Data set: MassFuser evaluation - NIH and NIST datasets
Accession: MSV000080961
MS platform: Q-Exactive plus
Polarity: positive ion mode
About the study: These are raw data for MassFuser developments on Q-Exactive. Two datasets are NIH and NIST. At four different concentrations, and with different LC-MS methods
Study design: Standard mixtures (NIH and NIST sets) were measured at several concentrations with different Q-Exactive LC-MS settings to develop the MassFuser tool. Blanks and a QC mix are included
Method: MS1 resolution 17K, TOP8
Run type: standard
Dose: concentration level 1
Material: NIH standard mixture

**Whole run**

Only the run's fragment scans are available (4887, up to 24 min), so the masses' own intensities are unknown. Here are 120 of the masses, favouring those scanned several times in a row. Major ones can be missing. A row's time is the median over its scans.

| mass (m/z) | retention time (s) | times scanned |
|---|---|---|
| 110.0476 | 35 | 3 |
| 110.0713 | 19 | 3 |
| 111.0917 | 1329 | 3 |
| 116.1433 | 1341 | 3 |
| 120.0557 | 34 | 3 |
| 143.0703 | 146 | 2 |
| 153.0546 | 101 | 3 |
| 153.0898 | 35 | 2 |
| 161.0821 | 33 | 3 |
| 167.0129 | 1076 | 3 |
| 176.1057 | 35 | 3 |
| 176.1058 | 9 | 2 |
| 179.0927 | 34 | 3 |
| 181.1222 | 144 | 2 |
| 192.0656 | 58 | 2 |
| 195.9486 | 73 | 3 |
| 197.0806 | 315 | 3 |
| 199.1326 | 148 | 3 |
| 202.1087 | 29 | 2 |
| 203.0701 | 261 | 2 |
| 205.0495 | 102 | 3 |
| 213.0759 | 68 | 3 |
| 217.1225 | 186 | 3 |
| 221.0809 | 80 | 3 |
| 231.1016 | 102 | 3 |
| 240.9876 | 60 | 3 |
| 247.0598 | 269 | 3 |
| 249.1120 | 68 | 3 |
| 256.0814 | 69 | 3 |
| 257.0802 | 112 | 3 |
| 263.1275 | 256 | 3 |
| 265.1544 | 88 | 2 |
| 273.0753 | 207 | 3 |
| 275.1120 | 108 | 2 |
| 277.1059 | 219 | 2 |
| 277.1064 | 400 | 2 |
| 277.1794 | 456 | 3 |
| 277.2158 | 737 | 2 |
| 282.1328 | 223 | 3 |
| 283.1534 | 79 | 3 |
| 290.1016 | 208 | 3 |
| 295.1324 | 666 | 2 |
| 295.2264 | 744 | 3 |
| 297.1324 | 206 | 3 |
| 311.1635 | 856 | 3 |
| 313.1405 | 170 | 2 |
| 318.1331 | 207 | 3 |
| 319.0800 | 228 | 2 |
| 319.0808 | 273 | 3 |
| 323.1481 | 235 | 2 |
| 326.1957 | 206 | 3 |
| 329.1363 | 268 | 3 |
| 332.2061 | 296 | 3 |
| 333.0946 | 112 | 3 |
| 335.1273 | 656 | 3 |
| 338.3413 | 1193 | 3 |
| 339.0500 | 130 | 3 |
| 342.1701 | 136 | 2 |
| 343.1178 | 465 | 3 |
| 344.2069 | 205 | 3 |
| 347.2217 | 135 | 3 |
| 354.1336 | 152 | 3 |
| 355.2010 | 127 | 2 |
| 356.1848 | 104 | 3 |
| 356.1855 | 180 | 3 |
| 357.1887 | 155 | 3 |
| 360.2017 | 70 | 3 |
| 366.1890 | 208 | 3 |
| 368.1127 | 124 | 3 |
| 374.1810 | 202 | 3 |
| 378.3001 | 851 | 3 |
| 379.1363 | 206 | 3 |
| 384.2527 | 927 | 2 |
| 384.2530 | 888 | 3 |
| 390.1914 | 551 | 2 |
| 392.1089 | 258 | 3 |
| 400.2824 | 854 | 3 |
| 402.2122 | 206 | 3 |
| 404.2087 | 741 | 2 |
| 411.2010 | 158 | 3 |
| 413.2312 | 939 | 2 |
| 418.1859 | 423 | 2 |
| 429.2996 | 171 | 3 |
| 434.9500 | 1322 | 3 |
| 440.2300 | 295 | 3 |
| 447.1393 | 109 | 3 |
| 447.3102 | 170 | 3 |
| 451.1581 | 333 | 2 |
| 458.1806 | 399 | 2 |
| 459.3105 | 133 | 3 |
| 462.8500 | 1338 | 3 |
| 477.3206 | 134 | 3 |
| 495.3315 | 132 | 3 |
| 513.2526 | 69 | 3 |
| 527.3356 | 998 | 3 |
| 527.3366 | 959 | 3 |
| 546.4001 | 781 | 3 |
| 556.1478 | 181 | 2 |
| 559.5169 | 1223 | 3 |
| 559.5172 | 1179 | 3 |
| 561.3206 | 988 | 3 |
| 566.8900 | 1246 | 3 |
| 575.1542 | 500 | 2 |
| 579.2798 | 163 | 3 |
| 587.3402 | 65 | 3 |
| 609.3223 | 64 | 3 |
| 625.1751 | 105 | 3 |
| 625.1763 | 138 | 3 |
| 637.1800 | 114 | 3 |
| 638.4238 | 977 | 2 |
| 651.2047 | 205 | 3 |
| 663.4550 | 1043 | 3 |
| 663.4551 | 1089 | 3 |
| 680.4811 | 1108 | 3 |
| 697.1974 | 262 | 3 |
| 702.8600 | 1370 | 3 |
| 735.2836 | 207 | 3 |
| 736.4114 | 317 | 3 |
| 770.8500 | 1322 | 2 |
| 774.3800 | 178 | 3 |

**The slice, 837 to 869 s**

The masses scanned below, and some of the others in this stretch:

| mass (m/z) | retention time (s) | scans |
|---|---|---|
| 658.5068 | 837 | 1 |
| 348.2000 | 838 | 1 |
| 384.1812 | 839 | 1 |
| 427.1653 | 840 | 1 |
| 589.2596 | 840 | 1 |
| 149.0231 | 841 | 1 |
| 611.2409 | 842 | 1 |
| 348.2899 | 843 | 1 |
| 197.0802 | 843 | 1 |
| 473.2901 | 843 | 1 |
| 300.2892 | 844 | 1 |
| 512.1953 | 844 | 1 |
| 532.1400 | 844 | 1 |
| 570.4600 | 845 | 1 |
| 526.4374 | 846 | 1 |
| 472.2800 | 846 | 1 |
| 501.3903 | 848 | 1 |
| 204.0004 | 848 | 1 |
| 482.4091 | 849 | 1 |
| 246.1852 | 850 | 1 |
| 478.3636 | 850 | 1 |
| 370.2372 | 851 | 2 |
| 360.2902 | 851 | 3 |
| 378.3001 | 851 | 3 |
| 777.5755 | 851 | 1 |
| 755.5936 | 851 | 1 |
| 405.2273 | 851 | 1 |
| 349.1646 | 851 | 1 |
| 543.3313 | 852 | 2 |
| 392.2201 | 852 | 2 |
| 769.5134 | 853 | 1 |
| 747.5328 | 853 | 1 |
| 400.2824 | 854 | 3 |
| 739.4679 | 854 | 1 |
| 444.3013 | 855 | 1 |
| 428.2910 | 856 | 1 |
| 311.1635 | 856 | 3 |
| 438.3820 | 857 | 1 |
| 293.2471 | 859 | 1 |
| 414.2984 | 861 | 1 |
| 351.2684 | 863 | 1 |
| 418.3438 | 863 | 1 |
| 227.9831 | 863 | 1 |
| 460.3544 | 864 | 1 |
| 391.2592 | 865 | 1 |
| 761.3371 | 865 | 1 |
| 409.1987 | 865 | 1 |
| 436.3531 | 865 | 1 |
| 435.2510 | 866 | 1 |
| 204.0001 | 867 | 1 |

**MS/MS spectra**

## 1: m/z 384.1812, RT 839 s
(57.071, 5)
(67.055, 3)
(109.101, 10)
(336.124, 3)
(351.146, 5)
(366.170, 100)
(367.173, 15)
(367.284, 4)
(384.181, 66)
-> C22H26NO5+ fits the precursor's mass; [M+H]+ of C22H25NO5. Structure not assigned.
Peak assignments:
- m/z 384.181 C22H26NO5+ precursor
- m/z 366.170 C22H24NO4+ loss of H2O
- m/z 109.101 C8H13+
- m/z 57.071 C4H9+

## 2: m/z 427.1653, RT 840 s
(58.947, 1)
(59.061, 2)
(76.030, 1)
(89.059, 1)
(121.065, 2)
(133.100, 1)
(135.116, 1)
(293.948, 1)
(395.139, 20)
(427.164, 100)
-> Formula candidates: C26H23N2O4+ 0.19. Mass differences fit CH4O to 395.139. Fragments with one fitting formula: 89.059 C4H9O2+, 59.061 C2H7N2+.

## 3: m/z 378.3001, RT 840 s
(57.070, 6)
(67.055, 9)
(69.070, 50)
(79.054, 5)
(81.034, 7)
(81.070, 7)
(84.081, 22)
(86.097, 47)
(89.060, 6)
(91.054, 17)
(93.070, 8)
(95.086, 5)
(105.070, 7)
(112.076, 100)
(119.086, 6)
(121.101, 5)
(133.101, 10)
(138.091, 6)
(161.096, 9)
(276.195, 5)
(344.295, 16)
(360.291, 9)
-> Composition C23H40NO3+; not identified further. Estimated probability 0.99.
Peak assignments:
- m/z 360.291 C23H38NO2+ loss of H2O
- m/z 276.195 C17H26NO2+ loss of C6H14O
- m/z 161.096 C11H13O+
- m/z 138.091 C8H12NO+
- m/z 133.101 C10H13+
- m/z 121.101 C9H13+
- m/z 119.086 C9H11+
- m/z 112.076 C6H10NO+
- m/z 105.070 C8H9+
- m/z 95.086 C7H11+
- m/z 93.070 C7H9+
- m/z 91.054 C7H7+
- m/z 86.097 C5H12N+
- m/z 84.081 C5H10N+
- m/z 81.070 C6H9+
- m/z 81.034 C5H5O+
- m/z 79.054 C6H7+
- m/z 69.070 C5H9+
- m/z 67.055 C5H7+
- m/z 57.070 C4H9+

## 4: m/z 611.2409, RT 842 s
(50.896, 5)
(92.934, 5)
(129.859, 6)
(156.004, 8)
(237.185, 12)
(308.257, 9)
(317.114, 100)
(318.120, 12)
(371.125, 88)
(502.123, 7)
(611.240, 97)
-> Tentative composition C38H36NaO6+. Estimated probability 0.59.
Peak assignments:
- m/z 611.240 C38H36NaO6+ precursor
- m/z 371.125 C22H20NaO4+
- m/z 317.114 C19H18NaO3+
- m/z 237.185 C15H25O2+

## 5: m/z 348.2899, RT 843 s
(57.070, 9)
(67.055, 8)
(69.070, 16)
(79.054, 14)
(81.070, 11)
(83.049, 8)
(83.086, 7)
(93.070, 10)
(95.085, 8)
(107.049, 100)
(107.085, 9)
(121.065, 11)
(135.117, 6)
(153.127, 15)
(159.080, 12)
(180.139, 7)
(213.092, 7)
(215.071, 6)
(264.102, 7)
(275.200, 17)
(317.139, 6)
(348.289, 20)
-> Composition C22H38NO2+; not identified further. Estimated probability 1.00.
Peak assignments:
- m/z 348.289 C22H38NO2+ precursor
- m/z 275.200 C18H27O2+ loss of C4H11N
- m/z 180.139 C11H18NO+ loss of C11H20O
- m/z 159.080 C11H11O+
- m/z 153.127 C10H17O+ loss of C12H21NO
- m/z 135.117 C10H15+
- m/z 121.065 C8H9O+
- m/z 107.085 C8H11+
- m/z 107.049 C7H7O+
- m/z 95.085 C7H11+
- m/z 93.070 C7H9+
- m/z 83.086 C6H11+
- m/z 83.049 C5H7O+
- m/z 81.070 C6H9+
- m/z 79.054 C6H7+
- m/z 69.070 C5H9+
- m/z 67.055 C5H7+
- m/z 57.070 C4H9+

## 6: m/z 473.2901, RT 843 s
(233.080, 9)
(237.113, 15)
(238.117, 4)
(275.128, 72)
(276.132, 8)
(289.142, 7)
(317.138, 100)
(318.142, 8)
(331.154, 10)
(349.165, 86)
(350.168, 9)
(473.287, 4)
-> Composition C28H41O6+; not identified further. Estimated probability 0.98.
Peak assignments:
- m/z 473.287 C28H41O6+ precursor
- m/z 349.165 C19H25O6+ loss of C9H16
- m/z 331.154 C19H23O5+ loss of C9H18O
- m/z 317.138 C18H21O5+ loss of C10H20O
- m/z 289.142 C17H21O4+ loss of C11H20O2
- m/z 275.128 C16H19O4+ loss of C12H22O2
- m/z 237.113 C13H17O4+
- m/z 233.080 C13H13O4+

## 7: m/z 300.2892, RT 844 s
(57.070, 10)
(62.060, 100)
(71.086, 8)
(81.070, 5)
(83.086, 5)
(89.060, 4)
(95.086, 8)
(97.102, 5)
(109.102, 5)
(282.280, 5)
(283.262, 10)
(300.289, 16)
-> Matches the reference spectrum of Palmitoylethanolamide. Formula C18H37NO2, ion [M+H]+, structure CCCCCCCCCCCCCCCC(=O)NCCO. Lipid shorthand: NAE 16:0. Chain, branch and double-bond positions are not determined. (Organic acids and derivatives > Carboximidic acids and derivatives).
Peak assignments:
- m/z 300.289 C18H38NO2+ precursor
- m/z 283.262 C18H35O2+ loss of NH3
- m/z 282.280 C18H36NO+ loss of H2O
- m/z 109.102 C8H13+
- m/z 97.102 C7H13+
- m/z 95.086 C7H11+
- m/z 83.086 C6H11+
- m/z 81.070 C6H9+
- m/z 71.086 C5H11+
- m/z 62.060 C2H8NO+
- m/z 57.070 C4H9+

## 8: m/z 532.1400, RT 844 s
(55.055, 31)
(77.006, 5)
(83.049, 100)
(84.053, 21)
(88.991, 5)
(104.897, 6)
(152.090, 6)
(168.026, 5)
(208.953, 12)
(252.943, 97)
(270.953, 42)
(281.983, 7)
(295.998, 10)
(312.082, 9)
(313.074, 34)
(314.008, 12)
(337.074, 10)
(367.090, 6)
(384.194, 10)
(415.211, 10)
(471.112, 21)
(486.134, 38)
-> Mass differences fit CH2O2 to 486.134. Fragments with one fitting formula: 83.049 C5H7O+, 55.055 C4H7+.

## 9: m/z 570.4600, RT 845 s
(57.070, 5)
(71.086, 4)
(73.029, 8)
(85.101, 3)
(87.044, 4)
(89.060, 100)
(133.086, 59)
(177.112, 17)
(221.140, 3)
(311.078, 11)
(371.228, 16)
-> Ion C29H64NO9+, likely [M+NH4]+ of C29H60O9; structure open. Estimated probability 0.95. Likely class: Organooxygen compounds.
Peak assignments:
- m/z 371.228 C16H35O9+ loss of C13H29N
- m/z 177.112 C8H17O4+
- m/z 133.086 C6H13O3+
- m/z 89.060 C4H9O2+
- m/z 73.029 C3H5O2+
- m/z 57.070 C4H9+
Candidates for C29H60O9 [M+NH4]+, with the chance of each:
- CCCCCCCCCCCC(C)OCCOCCOCCOCCOCCOCCOCCOCCO: 26%
- CCCCCCCCCCCCCOCCOCCOCCOCCOCCOCCOCCOCCO: 14%
- CCCCCCCCCCC(CC)OCCOCCOCCOCCOCCOCCOCCOCCO (in silico): 4%
- CCCCCCC(CCCCCC)OCCOCCOCCOCCOCCOCCOCCOCCO (in silico): 3%
- something else: 53%

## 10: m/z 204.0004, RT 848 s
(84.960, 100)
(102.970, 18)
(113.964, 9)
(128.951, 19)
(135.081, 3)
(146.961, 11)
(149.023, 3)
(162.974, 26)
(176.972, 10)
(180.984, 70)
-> Likely inorganic or metal-containing ion. Estimated probability 0.80.

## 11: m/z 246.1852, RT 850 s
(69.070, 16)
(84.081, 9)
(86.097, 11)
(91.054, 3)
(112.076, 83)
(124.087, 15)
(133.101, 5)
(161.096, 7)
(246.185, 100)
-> Composition C16H24NO+; not identified further. Estimated probability 0.91. Likely class: Piperidines.
Peak assignments:
- m/z 246.185 C16H24NO+ precursor
- m/z 161.096 C11H13O+ loss of C5H11N
- m/z 133.101 C10H13+ loss of C6H11NO
- m/z 112.076 C6H10NO+ loss of C10H14
- m/z 86.097 C5H12N+ loss of C11H12O
- m/z 84.081 C5H10N+ loss of C11H14O
- m/z 69.070 C5H9+ loss of C11H15NO

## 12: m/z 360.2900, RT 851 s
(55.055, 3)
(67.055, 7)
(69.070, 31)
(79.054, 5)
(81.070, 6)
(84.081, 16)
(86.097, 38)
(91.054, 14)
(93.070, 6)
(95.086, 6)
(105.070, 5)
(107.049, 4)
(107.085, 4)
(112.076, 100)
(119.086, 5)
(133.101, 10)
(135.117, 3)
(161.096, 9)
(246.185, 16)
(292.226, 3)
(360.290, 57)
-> Composition C23H38NO2+; not identified further. Estimated probability 0.98.
Peak assignments:
- m/z 360.290 C23H38NO2+ precursor
- m/z 246.185 C16H24NO+ loss of C7H14O
- m/z 161.096 C11H13O+ loss of C12H25NO
- m/z 133.101 C10H13+
- m/z 119.086 C9H11+
- m/z 112.076 C6H10NO+
- m/z 107.085 C8H11+
- m/z 105.070 C8H9+
- m/z 95.086 C7H11+
- m/z 93.070 C7H9+
- m/z 91.054 C7H7+
- m/z 86.097 C5H12N+
- m/z 84.081 C5H10N+
- m/z 81.070 C6H9+
- m/z 79.054 C6H7+
- m/z 69.070 C5H9+
- m/z 67.055 C5H7+

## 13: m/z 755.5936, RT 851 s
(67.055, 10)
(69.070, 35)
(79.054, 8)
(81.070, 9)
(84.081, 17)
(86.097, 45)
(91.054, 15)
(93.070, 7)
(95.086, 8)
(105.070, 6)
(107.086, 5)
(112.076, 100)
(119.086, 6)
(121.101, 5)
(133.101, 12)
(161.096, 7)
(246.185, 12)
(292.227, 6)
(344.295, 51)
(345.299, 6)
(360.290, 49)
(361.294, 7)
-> Composition C46H79N2O6+; not identified further. Estimated probability 0.91.
Peak assignments:
- m/z 360.290 C23H38NO2+
- m/z 344.295 C23H38NO+
- m/z 292.227 C18H30NO2+
- m/z 246.185 C16H24NO+
- m/z 161.096 C11H13O+
- m/z 133.101 C10H13+
- m/z 121.101 C9H13+
- m/z 119.086 C9H11+
- m/z 112.076 C6H10NO+
- m/z 107.086 C8H11+
- m/z 105.070 C8H9+
- m/z 95.086 C7H11+
- m/z 93.070 C7H9+
- m/z 91.054 C7H7+
- m/z 86.097 C5H12N+
- m/z 84.081 C5H10N+
- m/z 81.070 C6H9+
- m/z 79.054 C6H7+
- m/z 69.070 C5H9+
- m/z 67.055 C5H7+

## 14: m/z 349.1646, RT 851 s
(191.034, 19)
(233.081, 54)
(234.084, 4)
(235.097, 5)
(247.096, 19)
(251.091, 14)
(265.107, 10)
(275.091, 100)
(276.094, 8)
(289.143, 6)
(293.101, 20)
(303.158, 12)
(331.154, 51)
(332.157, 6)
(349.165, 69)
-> Composition C19H25O6+; not identified further. Estimated probability 1.00.
Peak assignments:
- m/z 349.165 C19H25O6+ precursor
- m/z 331.154 C19H23O5+ loss of H2O
- m/z 303.158 C18H23O4+ loss of CH2O2
- m/z 293.101 C15H17O6+ loss of C4H8
- m/z 289.143 C17H21O4+ loss of C2H4O2
- m/z 275.091 C15H15O5+ loss of C4H10O
- m/z 265.107 C14H17O5+ loss of C5H8O
- m/z 251.091 C13H15O5+ loss of C6H10O
- m/z 247.096 C14H15O4+ loss of C5H10O2
- m/z 235.097 C13H15O4+ loss of C6H10O2
- m/z 233.081 C13H13O4+ loss of C6H12O2
- m/z 191.034 C10H7O4+ loss of C9H18O2

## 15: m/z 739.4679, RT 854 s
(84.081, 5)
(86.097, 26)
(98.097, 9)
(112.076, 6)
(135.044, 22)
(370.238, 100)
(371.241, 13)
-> Ion C46H63N2O6+, likely [2M+H]+ of C23H31NO3; structure open. Estimated probability 0.85. Likely class: Benzodioxoles. This ion alone may not settle the call.
Peak assignments:
- m/z 370.238 C23H32NO3+
- m/z 135.044 C8H7O2+
- m/z 112.076 C6H10NO+
- m/z 98.097 C6H12N+
- m/z 86.097 C5H12N+
- m/z 84.081 C5H10N+

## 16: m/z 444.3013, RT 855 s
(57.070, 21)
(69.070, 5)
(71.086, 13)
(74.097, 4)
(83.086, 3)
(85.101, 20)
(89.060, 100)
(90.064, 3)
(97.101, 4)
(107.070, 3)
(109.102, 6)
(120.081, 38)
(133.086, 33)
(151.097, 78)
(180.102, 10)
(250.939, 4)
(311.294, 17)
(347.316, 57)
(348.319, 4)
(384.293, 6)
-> Tentative composition C20H46NO7S+. Estimated probability 0.88. Likely class: Organic sulfuric acids and derivatives.
Peak assignments:
- m/z 347.316 C20H43O4+ loss of H3NO3S
- m/z 180.102 C10H14NO2+
- m/z 151.097 C6H15O4+
- m/z 133.086 C6H13O3+
- m/z 109.102 C8H13+
- m/z 97.101 C7H13+
- m/z 89.060 C4H9O2+
- m/z 85.101 C6H13+
- m/z 71.086 C5H11+
- m/z 69.070 C5H9+
- m/z 57.070 C4H9+

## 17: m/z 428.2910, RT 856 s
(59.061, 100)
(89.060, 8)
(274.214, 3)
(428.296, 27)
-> Formula candidates: C25H38N3O3+ 0.51. If right, neutral C25H37N3O3, [M+H]+. Fragments with one fitting formula: 89.060 C4H9O2+, 59.061 C2H7N2+.

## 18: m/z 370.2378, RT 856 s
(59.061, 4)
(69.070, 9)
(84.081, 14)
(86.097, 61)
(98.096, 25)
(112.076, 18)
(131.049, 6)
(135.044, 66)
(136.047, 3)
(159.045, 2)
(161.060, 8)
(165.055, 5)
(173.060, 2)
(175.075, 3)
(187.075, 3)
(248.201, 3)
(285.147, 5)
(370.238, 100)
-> Comes out with scan 15, and the two masses fit one molecule, C23H31NO3, as [2M+H]+ there and [M+H]+ here. The ion is then C23H32NO3+.
Peak assignments:
- m/z 370.238 C23H32NO3+ precursor
- m/z 285.147 C18H21O3+ loss of C5H11N
- m/z 248.201 C16H26NO+ loss of C7H6O2
- m/z 187.075 C12H11O2+ loss of C11H21NO
- m/z 175.075 C11H11O2+ loss of C12H21NO
- m/z 161.060 C10H9O2+
- m/z 135.044 C8H7O2+
- m/z 131.049 C9H7O+
- m/z 112.076 C6H10NO+
- m/z 98.096 C6H12N+
- m/z 86.097 C5H12N+
- m/z 84.081 C5H10N+
- m/z 69.070 C5H9+

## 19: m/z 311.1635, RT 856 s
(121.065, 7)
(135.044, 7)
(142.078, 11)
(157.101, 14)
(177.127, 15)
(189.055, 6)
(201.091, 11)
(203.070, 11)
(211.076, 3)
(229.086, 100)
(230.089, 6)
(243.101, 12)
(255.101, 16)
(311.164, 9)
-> 4-ethenyl-4,10-dimethyl-2-(2-methylprop-1-enyl)-2,3-dihydropyrano[3,2-c]chromen-5-one, C20H22O3, [M+H]+, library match (level 2). SMILES C=CC1(C)CC(C=C(C)C)Oc2c1c(=O)oc1cccc(C)c21. (Coumarins and derivatives).
Peak assignments:
- m/z 311.164 C20H23O3+ precursor
- m/z 255.101 C16H15O3+ (piece *C1CC(C)(C=C)c2c(c3c(C)cccc3oc2=O)O1)
- m/z 243.101 C15H15O3+ loss of C5H8
- m/z 229.086 C14H13O3+ loss of C6H10
- m/z 211.076 C14H11O2+ loss of C6H12O
- m/z 203.070 C12H11O3+ loss of C8H12
- m/z 201.091 C13H13O2+ loss of C7H10O
- m/z 189.055 C11H9O3+ loss of C9H14
- m/z 177.127 C12H17O+ loss of C8H6O2
- m/z 157.101 C12H13+ loss of C8H10O3
- m/z 142.078 C11H10+•
- m/z 135.044 C8H7O2+ loss of C12H16O
- m/z 121.065 C8H9O+ loss of C12H14O2

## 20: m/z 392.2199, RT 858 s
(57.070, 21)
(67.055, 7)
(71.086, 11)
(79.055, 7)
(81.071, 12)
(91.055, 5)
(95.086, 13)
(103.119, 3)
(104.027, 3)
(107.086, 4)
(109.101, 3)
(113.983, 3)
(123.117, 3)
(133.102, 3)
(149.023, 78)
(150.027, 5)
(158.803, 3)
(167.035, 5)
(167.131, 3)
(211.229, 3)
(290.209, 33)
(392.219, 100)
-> Elutes with scan 15, and together they fit one molecule, C23H31NO3, as [2M+H]+ there and [M+Na]+ here. That would make the ion C23H31NNaO3+.
Peak assignments:
- m/z 392.219 C23H31NNaO3+ precursor
- m/z 149.023 C8H5O3+
- m/z 109.101 C8H13+
- m/z 107.086 C8H11+
- m/z 95.086 C7H11+
- m/z 91.055 C7H7+
- m/z 81.071 C6H9+
- m/z 79.055 C6H7+
- m/z 71.086 C5H11+
- m/z 67.055 C5H7+
- m/z 57.070 C4H9+
Candidates for C23H31NO3 [M+Na]+, with the chance of each:
- O=C(C=CC=CCCCCCCc1ccc2c(c1)OCO2)N1CCCCC1: 15%
- something else: 85%

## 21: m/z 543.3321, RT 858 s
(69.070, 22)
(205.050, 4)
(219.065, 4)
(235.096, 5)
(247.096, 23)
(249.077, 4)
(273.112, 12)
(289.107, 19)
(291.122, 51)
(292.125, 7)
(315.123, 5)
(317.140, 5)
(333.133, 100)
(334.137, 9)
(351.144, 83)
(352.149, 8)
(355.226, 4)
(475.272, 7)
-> Ion C32H47O7+, likely [M+H]+ of C32H46O7; structure open. Estimated probability 0.98.
Peak assignments:
- m/z 351.144 C18H23O7+ loss of C14H24
- m/z 333.133 C18H21O6+
- m/z 317.140 C18H21O5+
- m/z 315.123 C18H19O5+
- m/z 291.122 C16H19O5+
- m/z 289.107 C16H17O5+
- m/z 273.112 C16H17O4+
- m/z 247.096 C14H15O4+
- m/z 235.096 C13H15O4+
- m/z 219.065 C12H11O4+
- m/z 205.050 C11H9O4+
- m/z 69.070 C5H9+

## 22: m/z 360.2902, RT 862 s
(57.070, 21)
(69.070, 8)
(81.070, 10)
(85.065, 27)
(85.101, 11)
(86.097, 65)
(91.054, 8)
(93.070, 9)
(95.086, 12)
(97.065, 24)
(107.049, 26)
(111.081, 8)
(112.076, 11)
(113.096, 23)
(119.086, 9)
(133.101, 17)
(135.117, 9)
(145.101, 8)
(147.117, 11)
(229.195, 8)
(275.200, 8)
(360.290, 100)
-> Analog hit: FA 20:3;O2 amide of piperidine | [M+H-H2O]+ | delta -28.0313 | -C2H4. Ion formula C23H38NO2+. The link is tentative.
Peak assignments:
- m/z 360.290 C23H38NO2+ precursor
- m/z 275.200 C18H27O2+ loss of C5H11N
- m/z 229.195 C17H25+ loss of C6H13NO2
- m/z 147.117 C11H15+
- m/z 145.101 C11H13+
- m/z 135.117 C10H15+
- m/z 133.101 C10H13+
- m/z 119.086 C9H11+
- m/z 113.096 C7H13O+
- m/z 112.076 C6H10NO+
- m/z 111.081 C7H11O+
- m/z 107.049 C7H7O+
- m/z 97.065 C6H9O+
- m/z 95.086 C7H11+
- m/z 93.070 C7H9+
- m/z 91.054 C7H7+
- m/z 86.097 C5H12N+
- m/z 85.065 C5H9O+
- m/z 81.070 C6H9+
- m/z 69.070 C5H9+
- m/z 57.070 C4H9+

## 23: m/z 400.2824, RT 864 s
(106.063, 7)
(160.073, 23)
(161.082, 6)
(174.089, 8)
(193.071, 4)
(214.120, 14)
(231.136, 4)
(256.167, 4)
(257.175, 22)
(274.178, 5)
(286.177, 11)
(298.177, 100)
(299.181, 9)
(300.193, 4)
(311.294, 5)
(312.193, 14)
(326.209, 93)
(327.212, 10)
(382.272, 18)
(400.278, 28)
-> Tentatively the lipid FA 18:3;O2 amide of piperidine (C23H39NO3, [M+Na]+). This ion alone may not settle the call. Estimated probability 0.53.
Peak assignments:
- m/z 400.278 C23H39NNaO3+ precursor
- m/z 382.272 C23H37NNaO2+ loss of H2O
- m/z 326.209 C19H29NNaO2+ loss of C4H10O
- m/z 312.193 C18H27NNaO2+ loss of C5H12O
- m/z 298.177 C17H25NNaO2+ loss of C6H14O
- m/z 286.177 C16H25NNaO2+ loss of C7H14O
- m/z 274.178 C15H25NNaO2+ loss of C8H14O
- m/z 257.175 C15H24NNaO+•
- m/z 256.167 C15H23NNaO+ loss of C8H16O2
- m/z 214.120 C12H17NNaO+ loss of C11H22O2
- m/z 174.089 C9H13NNaO+
- m/z 160.073 C8H11NNaO+
- m/z 106.063 C5H9NNa+

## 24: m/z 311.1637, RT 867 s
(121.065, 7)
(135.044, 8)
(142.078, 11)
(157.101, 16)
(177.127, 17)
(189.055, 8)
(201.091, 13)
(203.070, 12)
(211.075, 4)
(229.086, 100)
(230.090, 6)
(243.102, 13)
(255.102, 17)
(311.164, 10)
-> 4-ethenyl-4,10-dimethyl-2-(2-methylprop-1-enyl)-2,3-dihydropyrano[3,2-c]chromen-5-one, C20H22O3, [M+H]+, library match (level 2). SMILES C=CC1(C)CC(C=C(C)C)Oc2c1c(=O)oc1cccc(C)c21. Class: Phenylpropanoids and polyketides / Coumarins and derivatives.
Peak assignments:
- m/z 311.164 C20H23O3+ precursor
- m/z 255.102 C16H15O3+ (piece *C1CC(C)(C=C)c2c(c3c(C)cccc3oc2=O)O1)
- m/z 243.102 C15H15O3+ loss of C5H8
- m/z 229.086 C14H13O3+ loss of C6H10
- m/z 211.075 C14H11O2+ loss of C6H12O
- m/z 203.070 C12H11O3+ loss of C8H12
- m/z 201.091 C13H13O2+ loss of C7H10O
- m/z 189.055 C11H9O3+ loss of C9H14
- m/z 177.127 C12H17O+ loss of C8H6O2
- m/z 157.101 C12H13+ loss of C8H10O3
- m/z 142.078 C11H10+•
- m/z 135.044 C8H7O2+ loss of C12H16O
- m/z 121.065 C8H9O+ loss of C12H14O2

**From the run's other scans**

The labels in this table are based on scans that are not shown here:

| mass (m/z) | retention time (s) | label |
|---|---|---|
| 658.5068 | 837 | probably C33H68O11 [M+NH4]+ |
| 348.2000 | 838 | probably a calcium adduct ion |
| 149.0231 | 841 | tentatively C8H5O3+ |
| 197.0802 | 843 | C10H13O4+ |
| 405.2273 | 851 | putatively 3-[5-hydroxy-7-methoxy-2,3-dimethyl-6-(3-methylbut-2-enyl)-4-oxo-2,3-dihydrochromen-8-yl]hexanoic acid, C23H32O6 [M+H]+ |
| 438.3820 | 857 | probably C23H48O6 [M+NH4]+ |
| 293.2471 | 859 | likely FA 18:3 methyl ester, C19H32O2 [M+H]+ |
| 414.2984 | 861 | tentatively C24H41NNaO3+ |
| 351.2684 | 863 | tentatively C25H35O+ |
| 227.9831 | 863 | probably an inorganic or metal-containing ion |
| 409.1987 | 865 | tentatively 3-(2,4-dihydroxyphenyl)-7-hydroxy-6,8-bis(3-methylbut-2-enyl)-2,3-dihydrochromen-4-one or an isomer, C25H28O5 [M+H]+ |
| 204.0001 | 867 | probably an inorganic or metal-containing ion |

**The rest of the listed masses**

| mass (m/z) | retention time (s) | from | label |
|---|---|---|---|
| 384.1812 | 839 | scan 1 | probably C22H25NO5 [M+H]+ |
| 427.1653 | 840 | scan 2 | unknown |
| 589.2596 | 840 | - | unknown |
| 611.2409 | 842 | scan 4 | tentatively C38H36NaO6+ |
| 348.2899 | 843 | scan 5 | C22H38NO2+ |
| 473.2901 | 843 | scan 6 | C28H41O6+ |
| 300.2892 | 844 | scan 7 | putatively Palmitoylethanolamide or an isomer, C18H37NO2 [M+H]+ |
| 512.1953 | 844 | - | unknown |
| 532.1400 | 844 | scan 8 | unknown |
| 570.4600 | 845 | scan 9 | probably C29H60O9 [M+NH4]+ |
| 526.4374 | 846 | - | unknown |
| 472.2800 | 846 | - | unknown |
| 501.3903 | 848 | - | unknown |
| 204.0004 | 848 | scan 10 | probably an inorganic or metal-containing ion |
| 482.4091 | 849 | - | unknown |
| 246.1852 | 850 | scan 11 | C16H24NO+ |
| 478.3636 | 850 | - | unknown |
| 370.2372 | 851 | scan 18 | probably C23H31NO3 [M+H]+ |
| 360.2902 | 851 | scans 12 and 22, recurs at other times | C23H38NO2+ (perhaps background, or a peak's tail) |
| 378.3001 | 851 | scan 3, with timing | probably [M+H]+ of the molecule that gives 400.2824 (tentatively FA 18:3;O2 amide of piperidine) |
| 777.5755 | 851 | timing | probably [2M+Na]+ of the molecule that gives 400.2824 (tentatively FA 18:3;O2 amide of piperidine) |
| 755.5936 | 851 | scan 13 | C46H79N2O6+ |
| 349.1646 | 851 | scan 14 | C19H25O6+ |
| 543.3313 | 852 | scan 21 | probably C32H46O7 [M+H]+ |
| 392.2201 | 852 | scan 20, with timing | probably [M+Na]+ of the molecule that gives 370.2372 (C23H31NO3) |
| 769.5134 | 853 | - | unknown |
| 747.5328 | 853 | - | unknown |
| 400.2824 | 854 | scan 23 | tentatively FA 18:3;O2 amide of piperidine, C23H39NO3 [M+Na]+ |
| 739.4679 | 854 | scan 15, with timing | probably [2M+H]+ of the molecule that gives 370.2372 (C23H31NO3) |
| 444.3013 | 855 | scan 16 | tentatively C20H46NO7S+ |
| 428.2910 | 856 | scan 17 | unknown |
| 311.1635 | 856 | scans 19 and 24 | putatively 4-ethenyl-4,10-dimethyl-2-(2-methylprop-1-enyl)-2,3-dihydropyrano[3,2-c]chromen-5-one, C20H22O3 [M+H]+ |
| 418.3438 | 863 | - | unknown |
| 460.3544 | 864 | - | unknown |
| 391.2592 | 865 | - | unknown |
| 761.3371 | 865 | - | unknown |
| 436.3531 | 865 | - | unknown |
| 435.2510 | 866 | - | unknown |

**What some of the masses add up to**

- At 851 s, 3 masses probably come from one molecule, C23H31NO3: 370.2372 [M+H]+, 392.2201 [M+Na]+ and 739.4679 [2M+H]+.
- At 854 s, 3 masses probably come from one molecule, tentatively FA 18:3;O2 amide of piperidine (C23H39NO3): 400.2824 [M+Na]+, 378.3001 [M+H]+ and 777.5755 [2M+Na]+.